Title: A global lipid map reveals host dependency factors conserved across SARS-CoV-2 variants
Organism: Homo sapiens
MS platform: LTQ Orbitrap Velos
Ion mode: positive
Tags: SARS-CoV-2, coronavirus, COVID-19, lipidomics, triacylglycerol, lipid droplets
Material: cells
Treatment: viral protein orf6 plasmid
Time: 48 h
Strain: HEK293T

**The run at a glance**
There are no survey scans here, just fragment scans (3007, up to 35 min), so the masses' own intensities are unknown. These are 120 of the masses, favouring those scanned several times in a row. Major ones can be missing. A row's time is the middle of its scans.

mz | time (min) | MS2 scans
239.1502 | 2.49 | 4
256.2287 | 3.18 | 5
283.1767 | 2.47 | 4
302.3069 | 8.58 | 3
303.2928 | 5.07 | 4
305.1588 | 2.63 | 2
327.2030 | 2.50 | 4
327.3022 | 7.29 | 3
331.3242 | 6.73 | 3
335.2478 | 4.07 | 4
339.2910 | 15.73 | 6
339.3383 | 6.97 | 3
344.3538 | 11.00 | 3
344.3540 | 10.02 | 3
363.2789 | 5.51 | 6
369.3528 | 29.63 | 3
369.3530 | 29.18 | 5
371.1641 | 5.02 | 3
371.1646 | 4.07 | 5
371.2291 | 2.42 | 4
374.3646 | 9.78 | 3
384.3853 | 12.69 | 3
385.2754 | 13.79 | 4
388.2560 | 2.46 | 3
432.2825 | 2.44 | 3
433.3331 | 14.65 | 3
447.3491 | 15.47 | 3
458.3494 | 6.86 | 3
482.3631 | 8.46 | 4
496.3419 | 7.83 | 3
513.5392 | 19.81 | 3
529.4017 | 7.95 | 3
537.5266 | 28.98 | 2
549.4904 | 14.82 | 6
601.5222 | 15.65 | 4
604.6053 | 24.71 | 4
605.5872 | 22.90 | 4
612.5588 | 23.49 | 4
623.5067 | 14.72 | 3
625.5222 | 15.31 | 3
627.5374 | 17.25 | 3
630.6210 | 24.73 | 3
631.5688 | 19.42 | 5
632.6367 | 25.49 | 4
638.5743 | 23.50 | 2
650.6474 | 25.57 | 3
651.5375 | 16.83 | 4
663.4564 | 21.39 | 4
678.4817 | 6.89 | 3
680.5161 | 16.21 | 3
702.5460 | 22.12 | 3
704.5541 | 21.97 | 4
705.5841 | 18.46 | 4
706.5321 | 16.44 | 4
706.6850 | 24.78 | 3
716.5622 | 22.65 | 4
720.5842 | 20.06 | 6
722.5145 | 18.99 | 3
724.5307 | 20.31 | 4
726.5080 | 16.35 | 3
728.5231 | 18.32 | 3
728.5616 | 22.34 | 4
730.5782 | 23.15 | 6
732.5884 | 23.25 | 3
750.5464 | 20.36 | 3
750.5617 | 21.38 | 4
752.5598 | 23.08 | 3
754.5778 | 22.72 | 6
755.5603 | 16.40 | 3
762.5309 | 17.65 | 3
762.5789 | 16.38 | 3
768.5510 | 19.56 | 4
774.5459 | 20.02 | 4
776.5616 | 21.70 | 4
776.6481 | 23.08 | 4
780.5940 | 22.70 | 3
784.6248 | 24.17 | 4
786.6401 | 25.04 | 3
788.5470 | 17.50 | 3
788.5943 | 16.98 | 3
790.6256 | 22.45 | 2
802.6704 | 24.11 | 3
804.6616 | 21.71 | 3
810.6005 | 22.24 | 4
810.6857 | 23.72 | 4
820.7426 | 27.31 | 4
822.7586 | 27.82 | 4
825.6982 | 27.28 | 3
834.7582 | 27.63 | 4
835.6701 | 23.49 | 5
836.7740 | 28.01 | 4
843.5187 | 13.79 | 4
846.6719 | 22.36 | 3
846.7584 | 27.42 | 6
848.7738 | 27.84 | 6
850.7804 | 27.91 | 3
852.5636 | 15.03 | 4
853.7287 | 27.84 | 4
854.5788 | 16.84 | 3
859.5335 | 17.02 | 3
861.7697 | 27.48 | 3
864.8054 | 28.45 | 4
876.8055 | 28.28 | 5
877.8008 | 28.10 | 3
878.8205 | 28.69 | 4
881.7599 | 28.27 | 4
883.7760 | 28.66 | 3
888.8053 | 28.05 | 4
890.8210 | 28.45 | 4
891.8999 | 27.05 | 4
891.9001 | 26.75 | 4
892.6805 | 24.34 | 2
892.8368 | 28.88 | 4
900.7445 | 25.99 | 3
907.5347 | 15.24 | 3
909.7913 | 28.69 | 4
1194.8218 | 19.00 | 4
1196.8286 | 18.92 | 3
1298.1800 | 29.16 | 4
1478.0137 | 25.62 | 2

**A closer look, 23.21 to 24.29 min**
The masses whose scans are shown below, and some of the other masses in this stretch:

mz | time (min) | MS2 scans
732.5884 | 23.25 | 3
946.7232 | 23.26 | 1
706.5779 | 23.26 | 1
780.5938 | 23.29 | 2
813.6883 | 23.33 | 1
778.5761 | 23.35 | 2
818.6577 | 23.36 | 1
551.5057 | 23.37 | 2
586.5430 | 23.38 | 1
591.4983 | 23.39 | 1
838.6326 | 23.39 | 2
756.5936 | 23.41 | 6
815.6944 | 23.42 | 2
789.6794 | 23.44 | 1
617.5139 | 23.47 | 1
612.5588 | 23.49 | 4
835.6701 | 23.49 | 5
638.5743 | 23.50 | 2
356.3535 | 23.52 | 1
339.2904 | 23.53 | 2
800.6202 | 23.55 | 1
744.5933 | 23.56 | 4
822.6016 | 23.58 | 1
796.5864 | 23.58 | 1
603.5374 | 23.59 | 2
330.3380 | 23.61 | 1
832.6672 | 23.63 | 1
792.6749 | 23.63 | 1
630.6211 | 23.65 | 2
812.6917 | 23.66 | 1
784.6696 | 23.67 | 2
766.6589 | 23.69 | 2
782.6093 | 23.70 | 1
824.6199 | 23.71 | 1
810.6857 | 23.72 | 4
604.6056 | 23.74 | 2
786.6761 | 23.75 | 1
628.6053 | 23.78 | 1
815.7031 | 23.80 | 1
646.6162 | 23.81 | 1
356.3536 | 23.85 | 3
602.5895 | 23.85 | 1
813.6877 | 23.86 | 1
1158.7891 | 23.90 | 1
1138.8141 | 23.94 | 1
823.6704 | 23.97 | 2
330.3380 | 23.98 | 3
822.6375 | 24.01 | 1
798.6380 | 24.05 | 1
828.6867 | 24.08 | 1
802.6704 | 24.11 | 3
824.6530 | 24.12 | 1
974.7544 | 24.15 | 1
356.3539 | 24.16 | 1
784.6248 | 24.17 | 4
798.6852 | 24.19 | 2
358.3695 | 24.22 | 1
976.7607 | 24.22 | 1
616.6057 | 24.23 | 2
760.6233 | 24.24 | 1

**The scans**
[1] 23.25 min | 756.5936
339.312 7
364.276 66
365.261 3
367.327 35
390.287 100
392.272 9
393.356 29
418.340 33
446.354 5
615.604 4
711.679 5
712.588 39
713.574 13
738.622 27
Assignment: Best ion formula, uncertain: C43H83NO7P+. This scan alone may not settle the call.

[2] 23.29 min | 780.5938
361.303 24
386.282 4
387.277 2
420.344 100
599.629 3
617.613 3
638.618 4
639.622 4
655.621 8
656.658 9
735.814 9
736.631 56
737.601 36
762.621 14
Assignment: Best ion formula, uncertain: C45H83NO7P+.

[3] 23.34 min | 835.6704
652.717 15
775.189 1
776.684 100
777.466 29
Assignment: Best ion formula, uncertain: C47H93N2NaO6P+. This scan alone may not settle the call.

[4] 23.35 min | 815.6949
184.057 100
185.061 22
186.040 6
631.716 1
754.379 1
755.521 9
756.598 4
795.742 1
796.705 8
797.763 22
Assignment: Best ion formula, uncertain: C47H94N2O6P+. The selected precursor is its M+2 isotope peak.

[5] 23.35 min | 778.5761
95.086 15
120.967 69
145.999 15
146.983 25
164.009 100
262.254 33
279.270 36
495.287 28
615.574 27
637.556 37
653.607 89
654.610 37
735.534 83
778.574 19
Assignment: Likely formula C43H82NO7P ([M+Na]+, ion C43H82NNaO7P+). (p = 0.78). Class: Glycerophospholipids.
Annotated peaks: 778.574 precursor; 735.534 C41H77NaO7P+; 615.574 C41H75O3+; 495.287 C25H45NaO6P+; 279.270 C19H35O+; 262.254 C18H32N+; 164.009 C2H8NNaO4P+; 146.983 C2H5NaO4P+; 145.999 C2H6NNaO3P+; 95.086 C7H11+

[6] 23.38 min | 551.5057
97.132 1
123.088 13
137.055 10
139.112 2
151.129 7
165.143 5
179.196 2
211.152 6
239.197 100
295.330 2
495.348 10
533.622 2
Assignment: The ion is C35H67O4+. This scan alone may not settle the call. Much of the strong signal is not assigned to this ion.

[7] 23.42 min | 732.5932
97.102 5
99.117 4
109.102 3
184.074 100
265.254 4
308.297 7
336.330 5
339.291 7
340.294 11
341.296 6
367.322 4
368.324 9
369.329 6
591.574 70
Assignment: Best ion formula, uncertain: C41H83NO7P+. (p = 0.81). Class: Glycerophospholipids.
Annotated peaks: 591.574 C39H75O3+; 367.322 C23H43O3+; 339.291 C21H39O3+; 308.297 C20H38NO+; 265.254 C18H33O+; 184.074 C5H15NO4P+; 99.117 C7H15+; 97.102 C7H13+

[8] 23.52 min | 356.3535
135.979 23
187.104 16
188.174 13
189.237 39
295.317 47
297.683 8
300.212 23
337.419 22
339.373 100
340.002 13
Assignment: Best ion formula, uncertain: C22H46NO2+. Much of the strong signal is not assigned to this ion.

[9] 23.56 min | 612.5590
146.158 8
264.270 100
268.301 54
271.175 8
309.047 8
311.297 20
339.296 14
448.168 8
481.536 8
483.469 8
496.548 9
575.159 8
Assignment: Best ion formula, uncertain: C37H74NO5+. (p = 0.81).
Annotated peaks: 496.548 C33H70NO+; 481.536 C33H69O+; 311.297 C20H39O2+; 268.301 C18H38N+; 264.270 C18H34N+

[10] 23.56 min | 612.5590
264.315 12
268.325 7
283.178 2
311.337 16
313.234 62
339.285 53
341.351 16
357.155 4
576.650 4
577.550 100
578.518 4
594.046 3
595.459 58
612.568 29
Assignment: Best ion formula, uncertain: C37H74NO5+. Much of the strong signal is not assigned to this ion.

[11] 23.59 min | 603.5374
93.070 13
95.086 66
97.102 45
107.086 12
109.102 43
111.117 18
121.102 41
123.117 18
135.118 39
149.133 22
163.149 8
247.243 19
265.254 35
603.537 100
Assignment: Likely formula C39H72O5 ([M+H-H2O]+, ion C39H71O4+). (p = 0.86). Class: Glycerolipids.
Annotated peaks: 603.537 precursor; 265.254 C18H33O+; 247.243 C18H31+; 163.149 C12H19+; 149.133 C11H17+; 135.118 C10H15+; 123.117 C9H15+; 121.102 C9H13+; 111.117 C8H15+; 109.102 C8H13+; 107.086 C8H11+; 97.102 C7H13+; 95.086 C7H11+; 93.070 C7H9+

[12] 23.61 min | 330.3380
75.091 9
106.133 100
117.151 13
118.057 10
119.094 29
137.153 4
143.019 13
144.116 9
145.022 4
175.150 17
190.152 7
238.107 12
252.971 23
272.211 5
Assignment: Best ion formula, uncertain: C20H44NO2+. Much of the strong signal is not assigned to this ion.

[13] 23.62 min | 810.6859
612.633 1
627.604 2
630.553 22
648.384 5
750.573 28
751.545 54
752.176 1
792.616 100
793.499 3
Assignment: Best ion formula, uncertain: C48H92NO8+. This scan alone may not settle the call. Much of the strong signal is not assigned to this ion.

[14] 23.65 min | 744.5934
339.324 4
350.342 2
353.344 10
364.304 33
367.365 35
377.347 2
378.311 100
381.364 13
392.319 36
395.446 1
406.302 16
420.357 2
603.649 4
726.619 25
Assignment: Best ion formula, uncertain: C42H83NO7P+. This scan alone may not settle the call.

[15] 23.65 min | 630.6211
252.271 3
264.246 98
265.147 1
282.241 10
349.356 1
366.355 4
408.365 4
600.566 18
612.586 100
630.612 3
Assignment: A weak lead: Cer 42:2;O2, C42H81NO3, [M+H-H2O]+. This scan alone may not settle the call. (p = 0.69).
Annotated peaks: 612.586 C42H76O2+•

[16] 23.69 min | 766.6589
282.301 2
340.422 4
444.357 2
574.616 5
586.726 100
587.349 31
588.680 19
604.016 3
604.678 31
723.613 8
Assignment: The ion is C46H88NO7+. This scan alone may not settle the call. Much of the strong signal is not assigned to this ion.

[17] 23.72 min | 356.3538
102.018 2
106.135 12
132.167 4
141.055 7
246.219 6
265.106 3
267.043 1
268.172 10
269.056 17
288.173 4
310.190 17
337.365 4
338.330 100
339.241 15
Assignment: The ion is C22H46NO2+. Much of the strong signal is not assigned to this ion.

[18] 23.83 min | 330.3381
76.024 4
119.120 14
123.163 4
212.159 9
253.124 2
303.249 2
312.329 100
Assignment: Best ion formula, uncertain: C20H44NO2+. This scan alone may not settle the call.

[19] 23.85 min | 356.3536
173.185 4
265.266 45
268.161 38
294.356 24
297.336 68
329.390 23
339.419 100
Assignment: Best ion formula, uncertain: C22H46NO2+. Much of the strong signal is not assigned to this ion.

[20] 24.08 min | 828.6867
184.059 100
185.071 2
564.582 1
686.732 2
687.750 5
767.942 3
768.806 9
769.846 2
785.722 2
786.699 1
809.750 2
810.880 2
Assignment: Best ion formula, uncertain: C48H95NO7P+. This scan alone may not settle the call.

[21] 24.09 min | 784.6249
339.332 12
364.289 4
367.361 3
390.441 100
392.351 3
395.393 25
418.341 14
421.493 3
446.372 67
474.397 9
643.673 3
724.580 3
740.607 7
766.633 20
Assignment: Best ion formula, uncertain: C45H87NO7P+. Much of the strong signal is not assigned to this ion.

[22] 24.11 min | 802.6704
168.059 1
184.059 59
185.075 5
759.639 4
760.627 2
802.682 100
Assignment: Best ion formula, uncertain: C46H93NO7P+. This scan alone may not settle the call.

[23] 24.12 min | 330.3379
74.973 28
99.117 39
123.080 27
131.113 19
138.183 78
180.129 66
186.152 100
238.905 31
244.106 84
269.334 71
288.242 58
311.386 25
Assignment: Best ion formula, uncertain: C20H44NO2+. Much of the strong signal is not assigned to this ion.

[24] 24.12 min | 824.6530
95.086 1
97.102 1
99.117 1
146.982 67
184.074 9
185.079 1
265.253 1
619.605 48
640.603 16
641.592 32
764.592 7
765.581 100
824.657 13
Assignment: Best ion formula, uncertain: C46H92NNaO7P+. (p = 0.64). Class: Glycerophospholipids.
Annotated peaks: 824.657 precursor; 765.581 C43H83NaO7P+; 641.592 C43H77O3+; 640.603 C41H79NNaO2+; 619.605 C41H79O3+; 146.982 C2H5NaO4P+

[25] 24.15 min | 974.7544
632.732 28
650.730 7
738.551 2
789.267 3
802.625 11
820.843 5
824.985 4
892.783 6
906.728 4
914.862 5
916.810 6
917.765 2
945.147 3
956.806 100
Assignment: Best ion formula, uncertain: C54H104NO13+. This scan alone may not settle the call. Much of the strong signal is not assigned to this ion.

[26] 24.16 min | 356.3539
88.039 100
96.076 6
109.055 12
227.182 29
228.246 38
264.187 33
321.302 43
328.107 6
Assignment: The ion is C22H46NO2+. (p = 1.00).
Annotated peaks: 88.039 C3H6NO2+

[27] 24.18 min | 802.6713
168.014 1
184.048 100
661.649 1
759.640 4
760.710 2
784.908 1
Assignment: Best ion formula, uncertain: C46H93NO7P+. This scan alone may not settle the call.

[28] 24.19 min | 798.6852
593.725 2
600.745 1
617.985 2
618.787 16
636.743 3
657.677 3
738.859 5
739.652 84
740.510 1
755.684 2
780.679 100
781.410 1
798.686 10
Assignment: Best ion formula, uncertain: C47H92NO8+.

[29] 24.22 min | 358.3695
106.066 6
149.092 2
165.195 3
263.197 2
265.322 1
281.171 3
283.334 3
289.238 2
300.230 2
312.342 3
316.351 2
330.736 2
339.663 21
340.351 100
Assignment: Best ion formula, uncertain: C22H48NO2+. Much of the strong signal is not assigned to this ion.

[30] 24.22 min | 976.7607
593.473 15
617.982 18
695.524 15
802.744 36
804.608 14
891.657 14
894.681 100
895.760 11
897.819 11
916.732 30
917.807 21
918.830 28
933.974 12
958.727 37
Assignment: Best ion formula, uncertain: C54H104NO13+. The selected precursor is its M+2 isotope peak.

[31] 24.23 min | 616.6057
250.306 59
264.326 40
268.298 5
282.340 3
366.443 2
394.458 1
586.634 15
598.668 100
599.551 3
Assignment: The ion is C41H78NO2+. This scan alone may not settle the call. Much of the strong signal is not assigned to this ion.

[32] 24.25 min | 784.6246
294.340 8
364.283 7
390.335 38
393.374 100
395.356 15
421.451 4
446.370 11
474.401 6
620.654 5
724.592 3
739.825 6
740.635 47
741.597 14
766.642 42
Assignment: Probably PE O-40:3, C45H86NO7P, as [M+H]+. (p = 0.89).
Annotated peaks: 740.635 C44H87NO5P+; 395.356 C28H45N+•; 393.374 C26H49O2+

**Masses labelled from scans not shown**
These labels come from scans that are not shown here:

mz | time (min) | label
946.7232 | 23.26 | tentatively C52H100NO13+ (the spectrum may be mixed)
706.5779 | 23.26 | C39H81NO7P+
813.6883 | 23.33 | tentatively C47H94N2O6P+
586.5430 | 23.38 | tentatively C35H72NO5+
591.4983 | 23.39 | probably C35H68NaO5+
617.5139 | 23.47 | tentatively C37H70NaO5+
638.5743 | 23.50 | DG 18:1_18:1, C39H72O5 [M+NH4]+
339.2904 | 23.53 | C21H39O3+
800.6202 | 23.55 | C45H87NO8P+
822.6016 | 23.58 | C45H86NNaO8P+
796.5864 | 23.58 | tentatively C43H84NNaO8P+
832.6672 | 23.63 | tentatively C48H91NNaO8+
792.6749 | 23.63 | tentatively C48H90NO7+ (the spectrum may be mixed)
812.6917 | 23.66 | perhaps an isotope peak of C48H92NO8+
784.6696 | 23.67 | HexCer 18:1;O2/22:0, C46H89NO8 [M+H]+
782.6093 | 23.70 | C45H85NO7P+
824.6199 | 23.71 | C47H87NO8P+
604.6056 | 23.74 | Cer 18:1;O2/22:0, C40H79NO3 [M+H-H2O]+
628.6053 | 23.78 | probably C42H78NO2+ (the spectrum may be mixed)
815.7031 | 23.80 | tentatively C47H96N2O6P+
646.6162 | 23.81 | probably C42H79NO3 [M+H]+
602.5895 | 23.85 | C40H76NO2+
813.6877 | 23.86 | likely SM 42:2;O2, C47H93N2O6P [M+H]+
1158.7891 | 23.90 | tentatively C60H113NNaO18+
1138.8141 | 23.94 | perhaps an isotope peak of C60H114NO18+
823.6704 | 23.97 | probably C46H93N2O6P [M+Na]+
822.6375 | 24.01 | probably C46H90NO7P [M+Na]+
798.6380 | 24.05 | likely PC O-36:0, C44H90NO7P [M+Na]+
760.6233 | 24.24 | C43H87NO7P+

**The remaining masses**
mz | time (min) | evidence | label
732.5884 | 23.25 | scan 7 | tentatively C41H83NO7P+
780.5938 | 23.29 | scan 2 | tentatively C45H83NO7P+
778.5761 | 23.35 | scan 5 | probably C43H82NO7P [M+Na]+
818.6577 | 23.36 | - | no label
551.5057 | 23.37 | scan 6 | probably C35H67O4+ (the spectrum may be mixed)
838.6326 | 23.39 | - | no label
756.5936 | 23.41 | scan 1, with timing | probably [M+H]+ of the molecule that gives 778.5761 (C43H82NO7P)
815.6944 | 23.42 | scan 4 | perhaps an isotope peak of C47H94N2O6P+
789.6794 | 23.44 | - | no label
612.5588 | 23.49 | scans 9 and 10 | tentatively C37H74NO5+
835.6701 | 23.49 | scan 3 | tentatively C47H93N2NaO6P+
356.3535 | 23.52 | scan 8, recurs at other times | tentatively C22H46NO2+ (the spectrum may be mixed) (perhaps background, or a peak's tail)
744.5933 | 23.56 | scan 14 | tentatively C42H83NO7P+
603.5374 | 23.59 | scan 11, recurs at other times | probably C39H72O5 [M+H-H2O]+ (perhaps background, or a peak's tail)
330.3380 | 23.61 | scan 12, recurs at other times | tentatively C20H44NO2+ (the spectrum may be mixed) (perhaps background, or a peak's tail)
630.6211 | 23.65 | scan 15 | tentatively Cer 42:2;O2, C42H81NO3 [M+H-H2O]+
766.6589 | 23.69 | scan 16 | probably C46H88NO7+ (the spectrum may be mixed)
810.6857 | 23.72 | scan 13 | tentatively C48H92NO8+ (the spectrum may be mixed)
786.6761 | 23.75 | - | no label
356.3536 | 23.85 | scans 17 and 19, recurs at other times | probably C22H46NO2+ (the spectrum may be mixed) (perhaps background, or a peak's tail)
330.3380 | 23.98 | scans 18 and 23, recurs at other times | tentatively C20H44NO2+ (perhaps background, or a peak's tail)
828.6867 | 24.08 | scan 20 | tentatively C48H95NO7P+
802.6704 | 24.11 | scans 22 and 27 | tentatively C46H93NO7P+
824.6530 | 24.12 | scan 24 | tentatively C46H92NNaO7P+
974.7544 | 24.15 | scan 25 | tentatively C54H104NO13+ (the spectrum may be mixed)
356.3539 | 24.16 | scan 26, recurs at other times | C22H46NO2+ (perhaps background, or a peak's tail)
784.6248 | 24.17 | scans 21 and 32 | likely PE O-40:3, C45H86NO7P [M+H]+
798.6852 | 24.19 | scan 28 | tentatively C47H92NO8+
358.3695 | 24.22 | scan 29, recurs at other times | tentatively C22H48NO2+ (the spectrum may be mixed) (perhaps background, or a peak's tail)
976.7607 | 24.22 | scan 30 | perhaps an isotope peak of C54H104NO13+
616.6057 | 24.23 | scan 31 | probably C41H78NO2+ (the spectrum may be mixed)

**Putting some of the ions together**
- At 23.35 min, 2 masses probably come from one molecule, C43H82NO7P: 778.5761 [M+Na]+ and 756.5936 [M+H]+.